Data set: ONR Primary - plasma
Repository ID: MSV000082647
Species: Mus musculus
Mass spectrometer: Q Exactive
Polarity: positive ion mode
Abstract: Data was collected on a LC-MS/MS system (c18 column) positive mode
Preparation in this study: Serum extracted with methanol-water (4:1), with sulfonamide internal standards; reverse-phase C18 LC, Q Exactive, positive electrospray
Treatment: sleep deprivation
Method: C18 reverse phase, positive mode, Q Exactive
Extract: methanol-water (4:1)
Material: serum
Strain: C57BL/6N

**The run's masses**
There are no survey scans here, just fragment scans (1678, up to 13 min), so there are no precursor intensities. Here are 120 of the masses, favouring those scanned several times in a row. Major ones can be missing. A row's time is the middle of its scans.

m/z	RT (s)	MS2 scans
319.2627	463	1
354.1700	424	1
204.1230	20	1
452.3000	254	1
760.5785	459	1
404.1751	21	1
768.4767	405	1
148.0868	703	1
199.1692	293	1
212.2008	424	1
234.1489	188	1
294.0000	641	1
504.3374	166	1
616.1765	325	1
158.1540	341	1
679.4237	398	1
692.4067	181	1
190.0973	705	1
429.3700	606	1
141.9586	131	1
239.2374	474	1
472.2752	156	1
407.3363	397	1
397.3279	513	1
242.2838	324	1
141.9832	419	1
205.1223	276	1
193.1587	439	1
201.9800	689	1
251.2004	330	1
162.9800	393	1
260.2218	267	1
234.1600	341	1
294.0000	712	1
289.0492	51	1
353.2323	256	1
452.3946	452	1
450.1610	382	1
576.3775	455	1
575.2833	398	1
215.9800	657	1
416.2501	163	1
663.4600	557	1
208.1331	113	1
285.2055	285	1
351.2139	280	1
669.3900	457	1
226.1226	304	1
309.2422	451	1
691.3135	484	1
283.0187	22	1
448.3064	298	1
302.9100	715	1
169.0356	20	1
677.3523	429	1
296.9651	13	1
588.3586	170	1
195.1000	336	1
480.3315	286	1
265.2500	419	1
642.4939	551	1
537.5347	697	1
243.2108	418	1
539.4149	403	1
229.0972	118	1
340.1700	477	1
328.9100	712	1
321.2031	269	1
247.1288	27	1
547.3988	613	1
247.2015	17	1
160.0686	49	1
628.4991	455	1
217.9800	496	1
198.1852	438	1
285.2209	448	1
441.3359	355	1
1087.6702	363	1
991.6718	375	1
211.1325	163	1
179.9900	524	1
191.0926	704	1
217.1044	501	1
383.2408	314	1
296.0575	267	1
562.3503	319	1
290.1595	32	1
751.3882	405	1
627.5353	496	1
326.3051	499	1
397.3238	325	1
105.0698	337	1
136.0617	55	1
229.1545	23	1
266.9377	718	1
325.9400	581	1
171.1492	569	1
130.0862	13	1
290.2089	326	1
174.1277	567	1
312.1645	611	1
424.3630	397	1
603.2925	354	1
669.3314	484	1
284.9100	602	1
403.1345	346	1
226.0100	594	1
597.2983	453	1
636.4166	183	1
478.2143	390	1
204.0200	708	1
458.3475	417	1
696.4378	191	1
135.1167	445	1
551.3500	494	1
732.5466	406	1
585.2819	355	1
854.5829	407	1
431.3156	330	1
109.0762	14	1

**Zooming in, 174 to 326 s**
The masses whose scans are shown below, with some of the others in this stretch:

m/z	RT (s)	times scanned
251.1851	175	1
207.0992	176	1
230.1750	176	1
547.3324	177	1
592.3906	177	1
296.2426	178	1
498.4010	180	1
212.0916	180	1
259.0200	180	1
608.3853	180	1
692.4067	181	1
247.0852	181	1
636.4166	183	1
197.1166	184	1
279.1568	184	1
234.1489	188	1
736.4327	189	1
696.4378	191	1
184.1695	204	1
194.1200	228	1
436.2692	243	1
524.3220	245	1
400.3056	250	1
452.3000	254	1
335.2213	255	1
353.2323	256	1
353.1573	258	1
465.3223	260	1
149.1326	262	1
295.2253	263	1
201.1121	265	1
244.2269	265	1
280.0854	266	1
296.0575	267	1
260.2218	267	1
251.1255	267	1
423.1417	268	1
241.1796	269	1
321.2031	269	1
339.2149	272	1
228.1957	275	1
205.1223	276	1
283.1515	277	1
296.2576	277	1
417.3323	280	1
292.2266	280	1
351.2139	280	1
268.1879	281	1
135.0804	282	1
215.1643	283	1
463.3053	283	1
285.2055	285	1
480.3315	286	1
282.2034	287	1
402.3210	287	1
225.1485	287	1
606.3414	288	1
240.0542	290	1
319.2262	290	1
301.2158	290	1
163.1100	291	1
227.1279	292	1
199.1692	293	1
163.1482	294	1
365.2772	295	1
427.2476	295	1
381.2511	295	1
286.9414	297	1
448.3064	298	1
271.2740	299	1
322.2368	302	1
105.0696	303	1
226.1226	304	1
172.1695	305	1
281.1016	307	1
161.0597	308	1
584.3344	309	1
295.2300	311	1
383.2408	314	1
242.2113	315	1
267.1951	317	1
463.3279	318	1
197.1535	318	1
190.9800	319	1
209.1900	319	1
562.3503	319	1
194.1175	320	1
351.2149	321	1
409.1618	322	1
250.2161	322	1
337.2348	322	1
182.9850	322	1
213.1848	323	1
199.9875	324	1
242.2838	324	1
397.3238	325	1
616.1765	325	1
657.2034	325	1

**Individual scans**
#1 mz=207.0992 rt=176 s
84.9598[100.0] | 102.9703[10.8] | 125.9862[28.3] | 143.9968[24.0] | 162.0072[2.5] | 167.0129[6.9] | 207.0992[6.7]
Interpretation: Best ion formula, uncertain: C10H16NaO3+. This ion alone may not settle the call. Some main peaks are unassigned, so the spectrum may be mixed.

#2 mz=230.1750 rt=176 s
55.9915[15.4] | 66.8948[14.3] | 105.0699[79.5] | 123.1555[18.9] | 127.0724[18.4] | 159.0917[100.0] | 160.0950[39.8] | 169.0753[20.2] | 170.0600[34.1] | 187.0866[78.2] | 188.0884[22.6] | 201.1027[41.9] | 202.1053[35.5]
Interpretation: Best ion formula, uncertain: C12H24NO3+. This scan alone may not settle the call.

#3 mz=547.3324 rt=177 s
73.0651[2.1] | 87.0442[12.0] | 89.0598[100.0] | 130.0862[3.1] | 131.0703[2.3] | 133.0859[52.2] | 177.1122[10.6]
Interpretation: [M+H]+ of C24H50O13, probably dodecaethylene glycol, OCCOCCOCCOCCOCCOCCOCCOCCOCCOCCOCCOCCO. Class: Organooxygen compounds.
Structure candidates for C24H50O13 [M+H]+, most likely first: dodecaethylene glycol, OCCOCCOCCOCCOCCOCCOCCOCCOCCOCCOCCOCCO (0.84) | other (0.16)
Annotated peaks: 177.1122: C8H17O4+ from *CCOCCOCCOCCO | 133.0859: C6H13O3+ from *CCOCCOCCO | 89.0598: C4H9O2+ from *CCOCCO | 87.0442: C4H7O2+

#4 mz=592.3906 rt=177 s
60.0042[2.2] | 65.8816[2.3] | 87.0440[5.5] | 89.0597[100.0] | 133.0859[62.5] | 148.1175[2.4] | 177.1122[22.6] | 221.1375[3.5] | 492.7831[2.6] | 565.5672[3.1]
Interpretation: Ion C26H58NO13+, likely [M+NH4]+ of C26H54O13; structure open. Class: Organooxygen compounds.
Structure candidates for C26H54O13 [M+NH4]+, most likely first: CCOCCOCCOCCOCCOCCOCCOCCOCCOCCOCCOCCOCCO (0.43) | OCCOCCOCCOCCOCCOCCCCOCCOCCOCCOCCOCCOCCO (0.05) | other (0.52)
Annotated peaks: 177.1122: C8H17O4+ | 133.0859: C6H13O3+ | 89.0597: C4H9O2+ | 87.0440: C4H7O2+

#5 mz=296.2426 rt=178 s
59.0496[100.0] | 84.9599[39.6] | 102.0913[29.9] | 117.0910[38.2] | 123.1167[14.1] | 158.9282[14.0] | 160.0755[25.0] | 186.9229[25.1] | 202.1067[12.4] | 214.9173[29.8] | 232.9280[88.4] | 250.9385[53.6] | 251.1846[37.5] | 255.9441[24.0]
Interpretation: Best ion formula, uncertain: C14H34NO5+. This scan alone may not settle the call. Some main peaks are unassigned, so the spectrum may be mixed.

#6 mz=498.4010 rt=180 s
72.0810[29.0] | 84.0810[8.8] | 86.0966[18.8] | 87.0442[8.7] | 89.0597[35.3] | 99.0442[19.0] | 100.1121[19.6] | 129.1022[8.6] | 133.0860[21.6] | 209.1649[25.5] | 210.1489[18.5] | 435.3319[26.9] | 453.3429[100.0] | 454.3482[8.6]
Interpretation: Best ion formula, uncertain: C26H52N5O4+.
Structure candidates for C26H48N4O4 [M+NH4]+, most likely first: O=C1CCCCCCC(=O)NCCCCCCNC(=O)CCCCC(=O)NCCCCCCN1 (in silico) (0.17) | other (0.83)
Annotated peaks: 453.3429: C24H45N4O4+ | 435.3319: C24H43N4O3+ | 210.1489: C12H20NO2+ | 209.1649: C12H21N2O+ | 129.1022: C6H13N2O+ | 100.1121: C6H14N+ | 99.0442: C5H7O2+ | 87.0442: C4H7O2+ | 86.0966: C5H12N+ | 84.0810: C5H10N+ | 72.0810: C4H10N+

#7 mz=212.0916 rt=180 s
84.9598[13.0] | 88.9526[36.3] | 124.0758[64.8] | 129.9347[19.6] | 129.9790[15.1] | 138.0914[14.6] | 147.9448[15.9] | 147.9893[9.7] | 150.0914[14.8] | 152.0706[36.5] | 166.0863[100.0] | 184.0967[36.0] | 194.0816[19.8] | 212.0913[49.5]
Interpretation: Ion C10H14NO4+, likely [M+H]+ of C10H13NO4; structure open.
Annotated peaks: 212.0913: C10H14NO4+ (precursor) | 194.0816: C10H12NO3+ | 184.0967: C9H14NO3+ | 166.0863: C9H12NO2+ | 152.0706: C8H10NO2+ | 150.0914: C9H12NO+ | 138.0914: C8H12NO+ | 124.0758: C7H10NO+

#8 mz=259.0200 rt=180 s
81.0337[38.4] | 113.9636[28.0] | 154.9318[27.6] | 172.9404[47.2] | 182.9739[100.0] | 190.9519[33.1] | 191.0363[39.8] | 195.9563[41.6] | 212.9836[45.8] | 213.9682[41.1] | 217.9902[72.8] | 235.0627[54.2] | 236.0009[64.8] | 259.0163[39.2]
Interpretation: Reads as inorganic or metal-containing ion.

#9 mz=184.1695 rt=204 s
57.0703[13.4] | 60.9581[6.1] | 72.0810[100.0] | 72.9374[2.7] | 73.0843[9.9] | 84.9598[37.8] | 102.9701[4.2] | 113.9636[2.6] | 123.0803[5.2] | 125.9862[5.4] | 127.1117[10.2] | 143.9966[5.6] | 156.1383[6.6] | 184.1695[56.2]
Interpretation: Ion C11H22NO+, likely [M+H]+ of C11H21NO; structure open.
Annotated peaks: 184.1695: C11H22NO+ (precursor) | 156.1383: C9H18NO+ | 127.1117: C8H15O+ | 72.0810: C4H10N+ | 57.0703: C4H9+

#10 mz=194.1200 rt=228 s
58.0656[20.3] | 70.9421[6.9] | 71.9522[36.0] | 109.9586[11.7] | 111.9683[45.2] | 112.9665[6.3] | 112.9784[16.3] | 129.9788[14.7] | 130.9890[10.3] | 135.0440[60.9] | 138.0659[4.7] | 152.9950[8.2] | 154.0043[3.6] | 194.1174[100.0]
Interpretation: Ion C11H16NO2+, likely [M+H]+ of C11H15NO2; structure open.

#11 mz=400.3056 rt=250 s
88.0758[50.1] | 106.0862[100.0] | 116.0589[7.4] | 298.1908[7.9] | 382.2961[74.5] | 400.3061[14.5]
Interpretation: Ion formula C22H42NO5+; adduct and structure open. Class: Fatty Acyls.
Annotated peaks: 400.3061: C22H42NO5+ (precursor) | 382.2961: C22H40NO4+ | 106.0862: C4H12NO2+ | 88.0758: C4H10NO+

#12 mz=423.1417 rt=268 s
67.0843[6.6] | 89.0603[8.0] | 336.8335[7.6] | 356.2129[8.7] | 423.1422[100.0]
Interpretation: Best ion formula, uncertain: C22H24NaO7+. This ion alone may not settle the call.

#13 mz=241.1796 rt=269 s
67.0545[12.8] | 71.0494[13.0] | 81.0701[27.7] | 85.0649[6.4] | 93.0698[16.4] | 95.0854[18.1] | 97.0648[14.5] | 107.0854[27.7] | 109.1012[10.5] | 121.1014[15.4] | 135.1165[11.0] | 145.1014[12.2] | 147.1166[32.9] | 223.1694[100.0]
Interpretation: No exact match. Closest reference: FA 18:2;O ([M+H]+ 297.2424), shifted by -56.0626 (-C4H8). Ion C14H25O3+, neutral C14H24O3. The scaffold is a hypothesis.
Annotated peaks: 223.1694: C14H23O2+ | 147.1166: C11H15+ | 145.1014: C11H13+ | 135.1165: C10H15+ | 121.1014: C9H13+ | 109.1012: C8H13+ | 107.0854: C8H11+ | 97.0648: C6H9O+ | 95.0854: C7H11+ | 93.0698: C7H9+ | 81.0701: C6H9+ | 71.0494: C4H7O+ | 67.0545: C5H7+

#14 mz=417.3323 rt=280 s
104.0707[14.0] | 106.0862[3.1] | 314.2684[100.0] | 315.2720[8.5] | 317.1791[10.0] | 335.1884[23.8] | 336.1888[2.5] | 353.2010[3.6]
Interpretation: By mass alone: 104.0707 C4H10NO2+. Tentative formulas, best first: C22H45N2O5+ 0.43. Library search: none.

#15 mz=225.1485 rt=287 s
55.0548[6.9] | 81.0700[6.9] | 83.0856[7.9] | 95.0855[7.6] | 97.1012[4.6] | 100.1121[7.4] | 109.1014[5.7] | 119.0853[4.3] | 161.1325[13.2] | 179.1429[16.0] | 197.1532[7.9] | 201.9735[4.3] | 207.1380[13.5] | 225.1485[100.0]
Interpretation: Ion formula C13H21O3+; adduct and structure open.
Annotated peaks: 225.1485: C13H21O3+ (precursor) | 207.1380: C13H19O2+ | 197.1532: C12H21O2+ | 179.1429: C12H19O+ | 161.1325: C12H17+ | 119.0853: C9H11+ | 109.1014: C8H13+ | 97.1012: C7H13+ | 95.0855: C7H11+ | 83.0856: C6H11+ | 81.0700: C6H9+ | 55.0548: C4H7+

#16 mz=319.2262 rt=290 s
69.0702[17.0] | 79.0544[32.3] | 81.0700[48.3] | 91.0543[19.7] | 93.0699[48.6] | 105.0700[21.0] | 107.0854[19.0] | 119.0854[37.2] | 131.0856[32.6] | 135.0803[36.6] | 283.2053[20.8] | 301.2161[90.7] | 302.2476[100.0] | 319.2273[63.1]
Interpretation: [M+H-H2O]+ of C20H32O4, probably Prostaglandin A1, CCCCCC(O)C=CC1C=CC(=O)C1CCCCCCC(=O)O.
Structure candidates for C20H32O4 [M+H-H2O]+, most likely first: Prostaglandin A1, CCCCCC(O)C=CC1C=CC(=O)C1CCCCCCC(=O)O (0.74) | CCCCCC(O)C=CC1=C(CCCCCCC(=O)O)CCC1=O (0.08) | CCCCCC1=C(C=CC(O)CCCCCCC(=O)O)C(=O)CC1 (0.05) | other (0.13)
Annotated peaks: 319.2273: C20H31O3+ (precursor) | 301.2161: C20H29O2+ | 283.2053: C20H27O+ | 135.0803: C9H11O+ | 131.0856: C10H11+ | 119.0854: C9H11+ | 107.0854: C8H11+ | 105.0700: C8H9+ | 93.0699: C7H9+ | 91.0543: C7H7+ | 81.0700: C6H9+ | 79.0544: C6H7+ | 69.0702: C5H9+

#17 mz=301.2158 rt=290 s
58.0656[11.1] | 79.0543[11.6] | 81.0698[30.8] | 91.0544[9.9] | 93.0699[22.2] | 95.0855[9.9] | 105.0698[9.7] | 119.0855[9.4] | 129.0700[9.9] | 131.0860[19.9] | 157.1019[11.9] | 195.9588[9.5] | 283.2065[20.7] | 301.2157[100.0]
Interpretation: Elutes with scan 16, and the two masses fit one molecule, C20H32O4, as [M+H-H2O]+ there and [M+H-2H2O]+ here. The ion is then C20H29O2+.
Structure candidates, most likely first: CCCCCC=CC=C1C(=O)CCC1CC=CCCCC(=O)O as [M+H-H2O]+ (0.05) | PGB1, CCCCCC(O)C=CC1=C(CCCCCCC(=O)O)C(=O)CC1 as [M+H-2H2O]+ (0.05) | CCCCCC=CCC1C=CC(=O)C1CC=CCCCC(=O)O as [M+H-H2O]+ (0.04) | other (0.86)
Annotated peaks: 301.2157: C20H29O2+ (precursor) | 283.2065: C20H27O+ | 157.1019: C12H13+ | 131.0860: C10H11+ | 129.0700: C10H9+ | 119.0855: C9H11+ | 105.0698: C8H9+ | 95.0855: C7H11+ | 93.0699: C7H9+ | 91.0544: C7H7+ | 81.0698: C6H9+ | 79.0543: C6H7+

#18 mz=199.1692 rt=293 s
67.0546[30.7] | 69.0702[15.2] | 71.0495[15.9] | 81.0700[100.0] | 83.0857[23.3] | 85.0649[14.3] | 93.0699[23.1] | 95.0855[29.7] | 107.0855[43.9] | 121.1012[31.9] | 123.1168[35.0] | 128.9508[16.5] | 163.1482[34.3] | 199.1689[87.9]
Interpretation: Ion formula C12H23O2+; adduct and structure open.
Annotated peaks: 199.1689: C12H23O2+ (precursor) | 163.1482: C12H19+ | 123.1168: C9H15+ | 121.1012: C9H13+ | 107.0855: C8H11+ | 95.0855: C7H11+ | 93.0699: C7H9+ | 85.0649: C5H9O+ | 83.0857: C6H11+ | 81.0700: C6H9+ | 71.0495: C4H7O+ | 69.0702: C5H9+ | 67.0546: C5H7+

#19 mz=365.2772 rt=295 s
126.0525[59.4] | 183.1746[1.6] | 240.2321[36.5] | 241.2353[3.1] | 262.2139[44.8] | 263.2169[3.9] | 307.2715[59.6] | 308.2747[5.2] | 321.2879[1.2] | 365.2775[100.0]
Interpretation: Lauramidopropyl betaine, CCCCCCCCCCCC(=O)NCCC[N+](C)(C)CC(=O)[O-] or a close isomer (C19H38N2O3, [M+Na]+). Class: Carboxylic acids and derivatives.
Annotated peaks: 365.2775: C19H38N2NaO3+ (precursor) | 307.2715: C17H36N2NaO+ | 262.2139: C15H29NNaO+ | 240.2321: C15H30NO+ | 126.0525: C4H9NNaO2+

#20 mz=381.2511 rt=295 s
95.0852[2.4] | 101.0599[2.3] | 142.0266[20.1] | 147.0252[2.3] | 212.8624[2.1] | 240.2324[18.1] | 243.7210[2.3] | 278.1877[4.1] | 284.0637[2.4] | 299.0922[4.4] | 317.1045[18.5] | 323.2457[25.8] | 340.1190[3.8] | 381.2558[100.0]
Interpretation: Appears at about the same time as scan 19, and the two masses fit one molecule, C19H38N2O3, as [M+Na]+ there and [M+K]+ here. Going by this scan only: Precursor loses C2H8NO4P to 240.2324. By mass alone: 101.0599 C5H9O2+, 95.0852 C7H11+. No confident formula. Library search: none.

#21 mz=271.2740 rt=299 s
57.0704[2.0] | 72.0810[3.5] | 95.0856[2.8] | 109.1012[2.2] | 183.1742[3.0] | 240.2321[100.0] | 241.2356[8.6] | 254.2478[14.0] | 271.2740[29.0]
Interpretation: [M+H]+ of C16H34N2O; a weak lead is N-[3-(methylamino)propyl]dodecanamide, CCCCCCCCCCCC(=O)NCCCNC or something close to it.
Annotated peaks: 271.2740: C16H35N2O+ (precursor) | 254.2478: C16H32NO+ | 240.2321: C15H30NO+

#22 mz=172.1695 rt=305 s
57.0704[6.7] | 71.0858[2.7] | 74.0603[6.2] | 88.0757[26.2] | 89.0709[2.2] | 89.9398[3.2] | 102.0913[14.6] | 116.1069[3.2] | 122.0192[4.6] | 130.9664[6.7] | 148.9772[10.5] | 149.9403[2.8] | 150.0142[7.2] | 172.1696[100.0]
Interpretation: Ion C10H22NO+, likely [M+H]+ of C10H21NO; structure open.
Structure candidates for C10H21NO [M+H]+, most likely first: Decanamide, CCCCCCCCCC(N)=O (0.48) | other (0.52)
Annotated peaks: 172.1696: C10H22NO+ (precursor) | 116.1069: C6H14NO+ | 102.0913: C5H12NO+ | 88.0757: C4H10NO+ | 74.0603: C3H8NO+ | 71.0858: C5H11+ | 57.0704: C4H9+

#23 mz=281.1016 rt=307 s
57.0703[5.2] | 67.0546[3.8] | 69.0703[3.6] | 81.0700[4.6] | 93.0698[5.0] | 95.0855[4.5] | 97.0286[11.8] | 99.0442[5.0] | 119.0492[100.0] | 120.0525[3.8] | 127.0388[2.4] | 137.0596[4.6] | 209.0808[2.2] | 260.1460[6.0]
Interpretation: Ion formula C14H17O6+; adduct and structure open.
Annotated peaks: 137.0596: C8H9O2+ | 119.0492: C8H7O+ | 99.0442: C5H7O2+ | 97.0286: C5H5O2+ | 95.0855: C7H11+ | 93.0698: C7H9+ | 81.0700: C6H9+ | 57.0703: C4H9+

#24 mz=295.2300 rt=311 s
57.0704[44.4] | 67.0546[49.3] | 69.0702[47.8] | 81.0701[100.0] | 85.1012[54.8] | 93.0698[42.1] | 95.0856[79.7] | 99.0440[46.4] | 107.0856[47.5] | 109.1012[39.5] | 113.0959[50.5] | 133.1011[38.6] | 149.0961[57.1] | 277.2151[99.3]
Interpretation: By mass alone: 95.0856 C7H11+, 93.0698 C7H9+, 85.1012 C6H13+, 81.0701 C6H9+, 69.0702 C5H9+, 67.0546 C5H7+, 57.0704 C4H9+. No confident formula. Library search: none.

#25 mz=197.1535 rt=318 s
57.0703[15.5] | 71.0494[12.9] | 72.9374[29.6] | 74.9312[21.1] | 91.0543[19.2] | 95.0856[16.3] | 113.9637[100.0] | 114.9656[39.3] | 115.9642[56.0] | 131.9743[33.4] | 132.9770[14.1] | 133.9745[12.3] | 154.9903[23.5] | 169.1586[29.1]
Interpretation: Best ion formula, uncertain: C12H21O2+. Some main peaks are unassigned, so the spectrum may be mixed.

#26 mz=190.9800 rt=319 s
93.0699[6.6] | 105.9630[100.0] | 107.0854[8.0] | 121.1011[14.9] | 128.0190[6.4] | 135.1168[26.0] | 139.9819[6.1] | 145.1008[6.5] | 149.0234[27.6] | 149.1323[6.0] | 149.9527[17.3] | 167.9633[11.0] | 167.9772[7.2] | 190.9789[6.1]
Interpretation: Reads as inorganic or metal-containing ion.

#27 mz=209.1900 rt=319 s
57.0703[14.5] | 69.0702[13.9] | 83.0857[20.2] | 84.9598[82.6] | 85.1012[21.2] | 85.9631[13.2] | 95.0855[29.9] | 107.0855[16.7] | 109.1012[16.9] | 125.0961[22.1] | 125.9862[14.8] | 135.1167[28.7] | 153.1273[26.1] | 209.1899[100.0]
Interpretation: Ion formula C14H25O+; adduct and structure open.
Annotated peaks: 209.1899: C14H25O+ (precursor) | 153.1273: C10H17O+ | 135.1167: C10H15+ | 125.0961: C8H13O+ | 109.1012: C8H13+ | 107.0855: C8H11+ | 95.0855: C7H11+ | 85.1012: C6H13+ | 83.0857: C6H11+ | 69.0702: C5H9+ | 57.0703: C4H9+

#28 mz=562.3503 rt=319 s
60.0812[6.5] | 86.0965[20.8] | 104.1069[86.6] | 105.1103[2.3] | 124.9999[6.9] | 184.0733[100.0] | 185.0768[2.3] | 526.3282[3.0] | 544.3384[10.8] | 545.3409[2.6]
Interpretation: Likely the lipid PC 20:2 (C28H52NO8P, [M+H]+).
Annotated peaks: 544.3384: C28H51NO7P+ | 184.0733: C5H15NO4P+ | 124.9999: C2H6O4P+ | 104.1069: C5H14NO+ | 86.0965: C5H12N+ | 60.0812: C3H10N+

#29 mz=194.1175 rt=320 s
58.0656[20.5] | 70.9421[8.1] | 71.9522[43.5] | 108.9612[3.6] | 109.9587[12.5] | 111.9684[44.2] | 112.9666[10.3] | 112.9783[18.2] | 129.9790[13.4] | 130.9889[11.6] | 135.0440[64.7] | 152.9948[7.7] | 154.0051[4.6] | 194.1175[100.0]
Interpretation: Ion C11H16NO2+, likely [M]+ of C11H16NO2; structure open.

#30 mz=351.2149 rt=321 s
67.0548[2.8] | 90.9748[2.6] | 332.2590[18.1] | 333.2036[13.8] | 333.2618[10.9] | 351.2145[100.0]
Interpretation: Best ion formula, uncertain: C18H32NaO5+. This scan alone may not settle the call.

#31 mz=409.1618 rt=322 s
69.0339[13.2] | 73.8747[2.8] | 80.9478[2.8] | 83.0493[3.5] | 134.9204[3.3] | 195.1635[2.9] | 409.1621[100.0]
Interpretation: Best ion formula, uncertain: C22H26NaO6+.
Annotated peaks: 409.1621: C22H26NaO6+ (precursor) | 83.0493: C5H7O+ | 69.0339: C4H5O+

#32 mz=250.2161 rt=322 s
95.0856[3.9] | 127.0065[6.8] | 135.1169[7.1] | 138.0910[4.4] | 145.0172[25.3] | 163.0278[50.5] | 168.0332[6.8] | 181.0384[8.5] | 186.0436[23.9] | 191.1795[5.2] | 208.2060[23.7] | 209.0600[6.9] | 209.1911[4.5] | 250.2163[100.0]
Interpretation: Ion formula C16H28NO+; adduct and structure open. This ion alone may not settle the call.

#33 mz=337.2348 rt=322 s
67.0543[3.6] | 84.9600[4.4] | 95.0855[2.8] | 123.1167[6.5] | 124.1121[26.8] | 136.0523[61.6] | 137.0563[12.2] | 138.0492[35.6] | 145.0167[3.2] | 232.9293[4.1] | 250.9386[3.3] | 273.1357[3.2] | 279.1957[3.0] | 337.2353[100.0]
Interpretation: Best ion formula, uncertain: C18H34NaO4+. This scan alone may not settle the call.

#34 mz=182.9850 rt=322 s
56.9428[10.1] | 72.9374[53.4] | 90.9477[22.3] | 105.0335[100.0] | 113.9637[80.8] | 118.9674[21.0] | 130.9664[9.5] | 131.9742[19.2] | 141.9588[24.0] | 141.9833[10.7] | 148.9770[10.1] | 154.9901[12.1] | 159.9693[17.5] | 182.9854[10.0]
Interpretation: Reads as inorganic or metal-containing ion.

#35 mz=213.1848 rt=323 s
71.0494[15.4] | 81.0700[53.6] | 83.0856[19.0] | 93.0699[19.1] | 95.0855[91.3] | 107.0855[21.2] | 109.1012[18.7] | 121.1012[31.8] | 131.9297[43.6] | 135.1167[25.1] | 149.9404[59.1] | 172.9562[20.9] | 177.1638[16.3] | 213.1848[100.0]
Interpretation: Ion C13H25O2+, likely [M+H]+ of C13H24O2; structure open.
Annotated peaks: 213.1848: C13H25O2+ (precursor) | 177.1638: C13H21+ | 135.1167: C10H15+ | 109.1012: C8H13+ | 107.0855: C8H11+ | 95.0855: C7H11+ | 93.0699: C7H9+ | 83.0856: C6H11+ | 81.0700: C6H9+ | 71.0494: C4H7O+

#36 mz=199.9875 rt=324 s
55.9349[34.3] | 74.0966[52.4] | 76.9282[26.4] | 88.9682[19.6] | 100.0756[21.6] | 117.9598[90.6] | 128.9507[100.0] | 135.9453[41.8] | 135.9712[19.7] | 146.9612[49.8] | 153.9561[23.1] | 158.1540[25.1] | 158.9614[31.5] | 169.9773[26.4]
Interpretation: Reads as inorganic or metal-containing ion.

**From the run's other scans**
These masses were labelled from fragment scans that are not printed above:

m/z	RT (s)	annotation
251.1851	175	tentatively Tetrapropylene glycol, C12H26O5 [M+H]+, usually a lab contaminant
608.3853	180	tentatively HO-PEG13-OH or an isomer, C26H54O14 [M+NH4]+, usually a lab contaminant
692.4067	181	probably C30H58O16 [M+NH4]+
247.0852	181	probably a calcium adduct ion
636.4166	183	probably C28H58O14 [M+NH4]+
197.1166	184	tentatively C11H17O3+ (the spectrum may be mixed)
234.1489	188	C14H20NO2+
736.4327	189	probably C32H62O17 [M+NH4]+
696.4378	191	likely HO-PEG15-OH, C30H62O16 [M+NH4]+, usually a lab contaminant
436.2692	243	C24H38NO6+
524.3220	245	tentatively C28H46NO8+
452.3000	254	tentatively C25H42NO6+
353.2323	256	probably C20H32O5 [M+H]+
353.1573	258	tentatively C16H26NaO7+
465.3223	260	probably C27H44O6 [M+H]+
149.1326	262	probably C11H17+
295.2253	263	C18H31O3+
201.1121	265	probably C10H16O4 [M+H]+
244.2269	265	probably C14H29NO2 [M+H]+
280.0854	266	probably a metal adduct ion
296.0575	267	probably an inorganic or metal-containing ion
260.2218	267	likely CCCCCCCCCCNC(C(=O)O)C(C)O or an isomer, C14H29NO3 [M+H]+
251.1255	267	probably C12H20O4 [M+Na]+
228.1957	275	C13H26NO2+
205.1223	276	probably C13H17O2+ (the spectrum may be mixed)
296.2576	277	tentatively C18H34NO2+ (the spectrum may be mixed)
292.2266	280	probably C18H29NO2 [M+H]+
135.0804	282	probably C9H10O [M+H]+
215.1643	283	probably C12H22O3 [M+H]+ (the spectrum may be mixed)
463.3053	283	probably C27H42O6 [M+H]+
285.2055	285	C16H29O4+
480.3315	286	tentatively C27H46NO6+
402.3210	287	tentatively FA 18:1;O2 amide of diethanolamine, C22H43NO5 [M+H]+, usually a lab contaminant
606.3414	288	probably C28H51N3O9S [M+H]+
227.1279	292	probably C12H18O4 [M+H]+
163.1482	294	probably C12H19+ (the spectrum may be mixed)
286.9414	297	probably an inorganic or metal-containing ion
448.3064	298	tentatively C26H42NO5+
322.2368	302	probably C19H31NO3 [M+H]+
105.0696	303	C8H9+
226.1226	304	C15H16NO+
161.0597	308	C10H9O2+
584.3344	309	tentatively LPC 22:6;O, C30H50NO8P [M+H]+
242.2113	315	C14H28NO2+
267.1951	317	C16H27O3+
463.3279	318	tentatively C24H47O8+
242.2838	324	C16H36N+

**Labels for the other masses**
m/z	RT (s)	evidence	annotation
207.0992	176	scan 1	tentatively C10H16NaO3+ (the spectrum may be mixed)
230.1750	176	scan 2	tentatively C12H24NO3+
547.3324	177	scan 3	likely dodecaethylene glycol, C24H50O13 [M+H]+, usually a lab contaminant
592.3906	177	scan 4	probably C26H54O13 [M+NH4]+
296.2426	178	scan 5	tentatively C14H34NO5+ (the spectrum may be mixed)
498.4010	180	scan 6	tentatively C26H52N5O4+
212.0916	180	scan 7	probably C10H13NO4 [M+H]+
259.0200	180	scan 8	probably an inorganic or metal-containing ion
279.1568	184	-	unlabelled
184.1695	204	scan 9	probably C11H21NO [M+H]+
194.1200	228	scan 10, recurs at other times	probably C11H15NO2 [M+H]+ (perhaps background, or a peak's tail)
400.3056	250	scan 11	C22H42NO5+
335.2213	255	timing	probably [M+H-H2O]+ of the molecule that gives 353.2323 (C20H32O5)
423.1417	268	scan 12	tentatively C22H24NaO7+
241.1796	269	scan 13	probably C14H24O3 [M+H]+
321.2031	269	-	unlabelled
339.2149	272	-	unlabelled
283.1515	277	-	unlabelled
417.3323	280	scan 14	unlabelled
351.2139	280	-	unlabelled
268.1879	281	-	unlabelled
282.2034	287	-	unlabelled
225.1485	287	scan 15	C13H21O3+
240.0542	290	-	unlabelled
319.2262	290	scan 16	likely Prostaglandin A1, C20H32O4 [M+H-H2O]+
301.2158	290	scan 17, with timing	probably [M+H-2H2O]+ of the molecule that gives 319.2262 (likely Prostaglandin A1)
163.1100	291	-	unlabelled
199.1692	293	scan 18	C12H23O2+
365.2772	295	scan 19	Lauramidopropyl betaine or an isomer, C19H38N2O3 [M+Na]+, usually a lab contaminant
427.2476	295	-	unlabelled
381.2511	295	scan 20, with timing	probably [M+K]+ of the molecule that gives 365.2772 (Lauramidopropyl betaine or an isomer), usually a lab contaminant
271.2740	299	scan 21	tentatively N-[3-(methylamino)propyl]dodecanamide or an isomer, C16H34N2O [M+H]+, usually a lab contaminant
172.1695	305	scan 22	probably C10H21NO [M+H]+
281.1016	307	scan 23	C14H17O6+
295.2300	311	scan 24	unlabelled
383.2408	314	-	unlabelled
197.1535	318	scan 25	tentatively C12H21O2+ (the spectrum may be mixed)
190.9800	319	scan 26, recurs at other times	probably an inorganic or metal-containing ion (perhaps background, or a peak's tail)
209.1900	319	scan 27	C14H25O+
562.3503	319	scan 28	likely PC 20:2, C28H52NO8P [M+H]+
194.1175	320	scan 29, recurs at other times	probably C11H16NO2 [M]+ (perhaps background, or a peak's tail)
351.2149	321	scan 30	tentatively C18H32NaO5+
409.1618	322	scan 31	tentatively C22H26NaO6+
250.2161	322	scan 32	probably C16H28NO+
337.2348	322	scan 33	tentatively C18H34NaO4+
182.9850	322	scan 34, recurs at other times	probably an inorganic or metal-containing ion (perhaps background, or a peak's tail)
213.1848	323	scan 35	probably C13H24O2 [M+H]+
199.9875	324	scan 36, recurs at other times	probably an inorganic or metal-containing ion (perhaps background, or a peak's tail)
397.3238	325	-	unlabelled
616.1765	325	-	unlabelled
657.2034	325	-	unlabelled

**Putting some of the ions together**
- At 256 s, 2 masses probably come from one molecule, C20H32O5: 353.2323 [M+H]+ and 335.2213 [M+H-H2O]+.
- At 290 s, 2 masses probably come from one molecule, likely Prostaglandin A1 (C20H32O4): 319.2262 [M+H-H2O]+ and 301.2158 [M+H-2H2O]+.
- At 295 s, 2 masses probably come from one molecule, Lauramidopropyl betaine or an isomer (C19H38N2O3), usually a lab contaminant: 365.2772 [M+Na]+ and 381.2511 [M+K]+.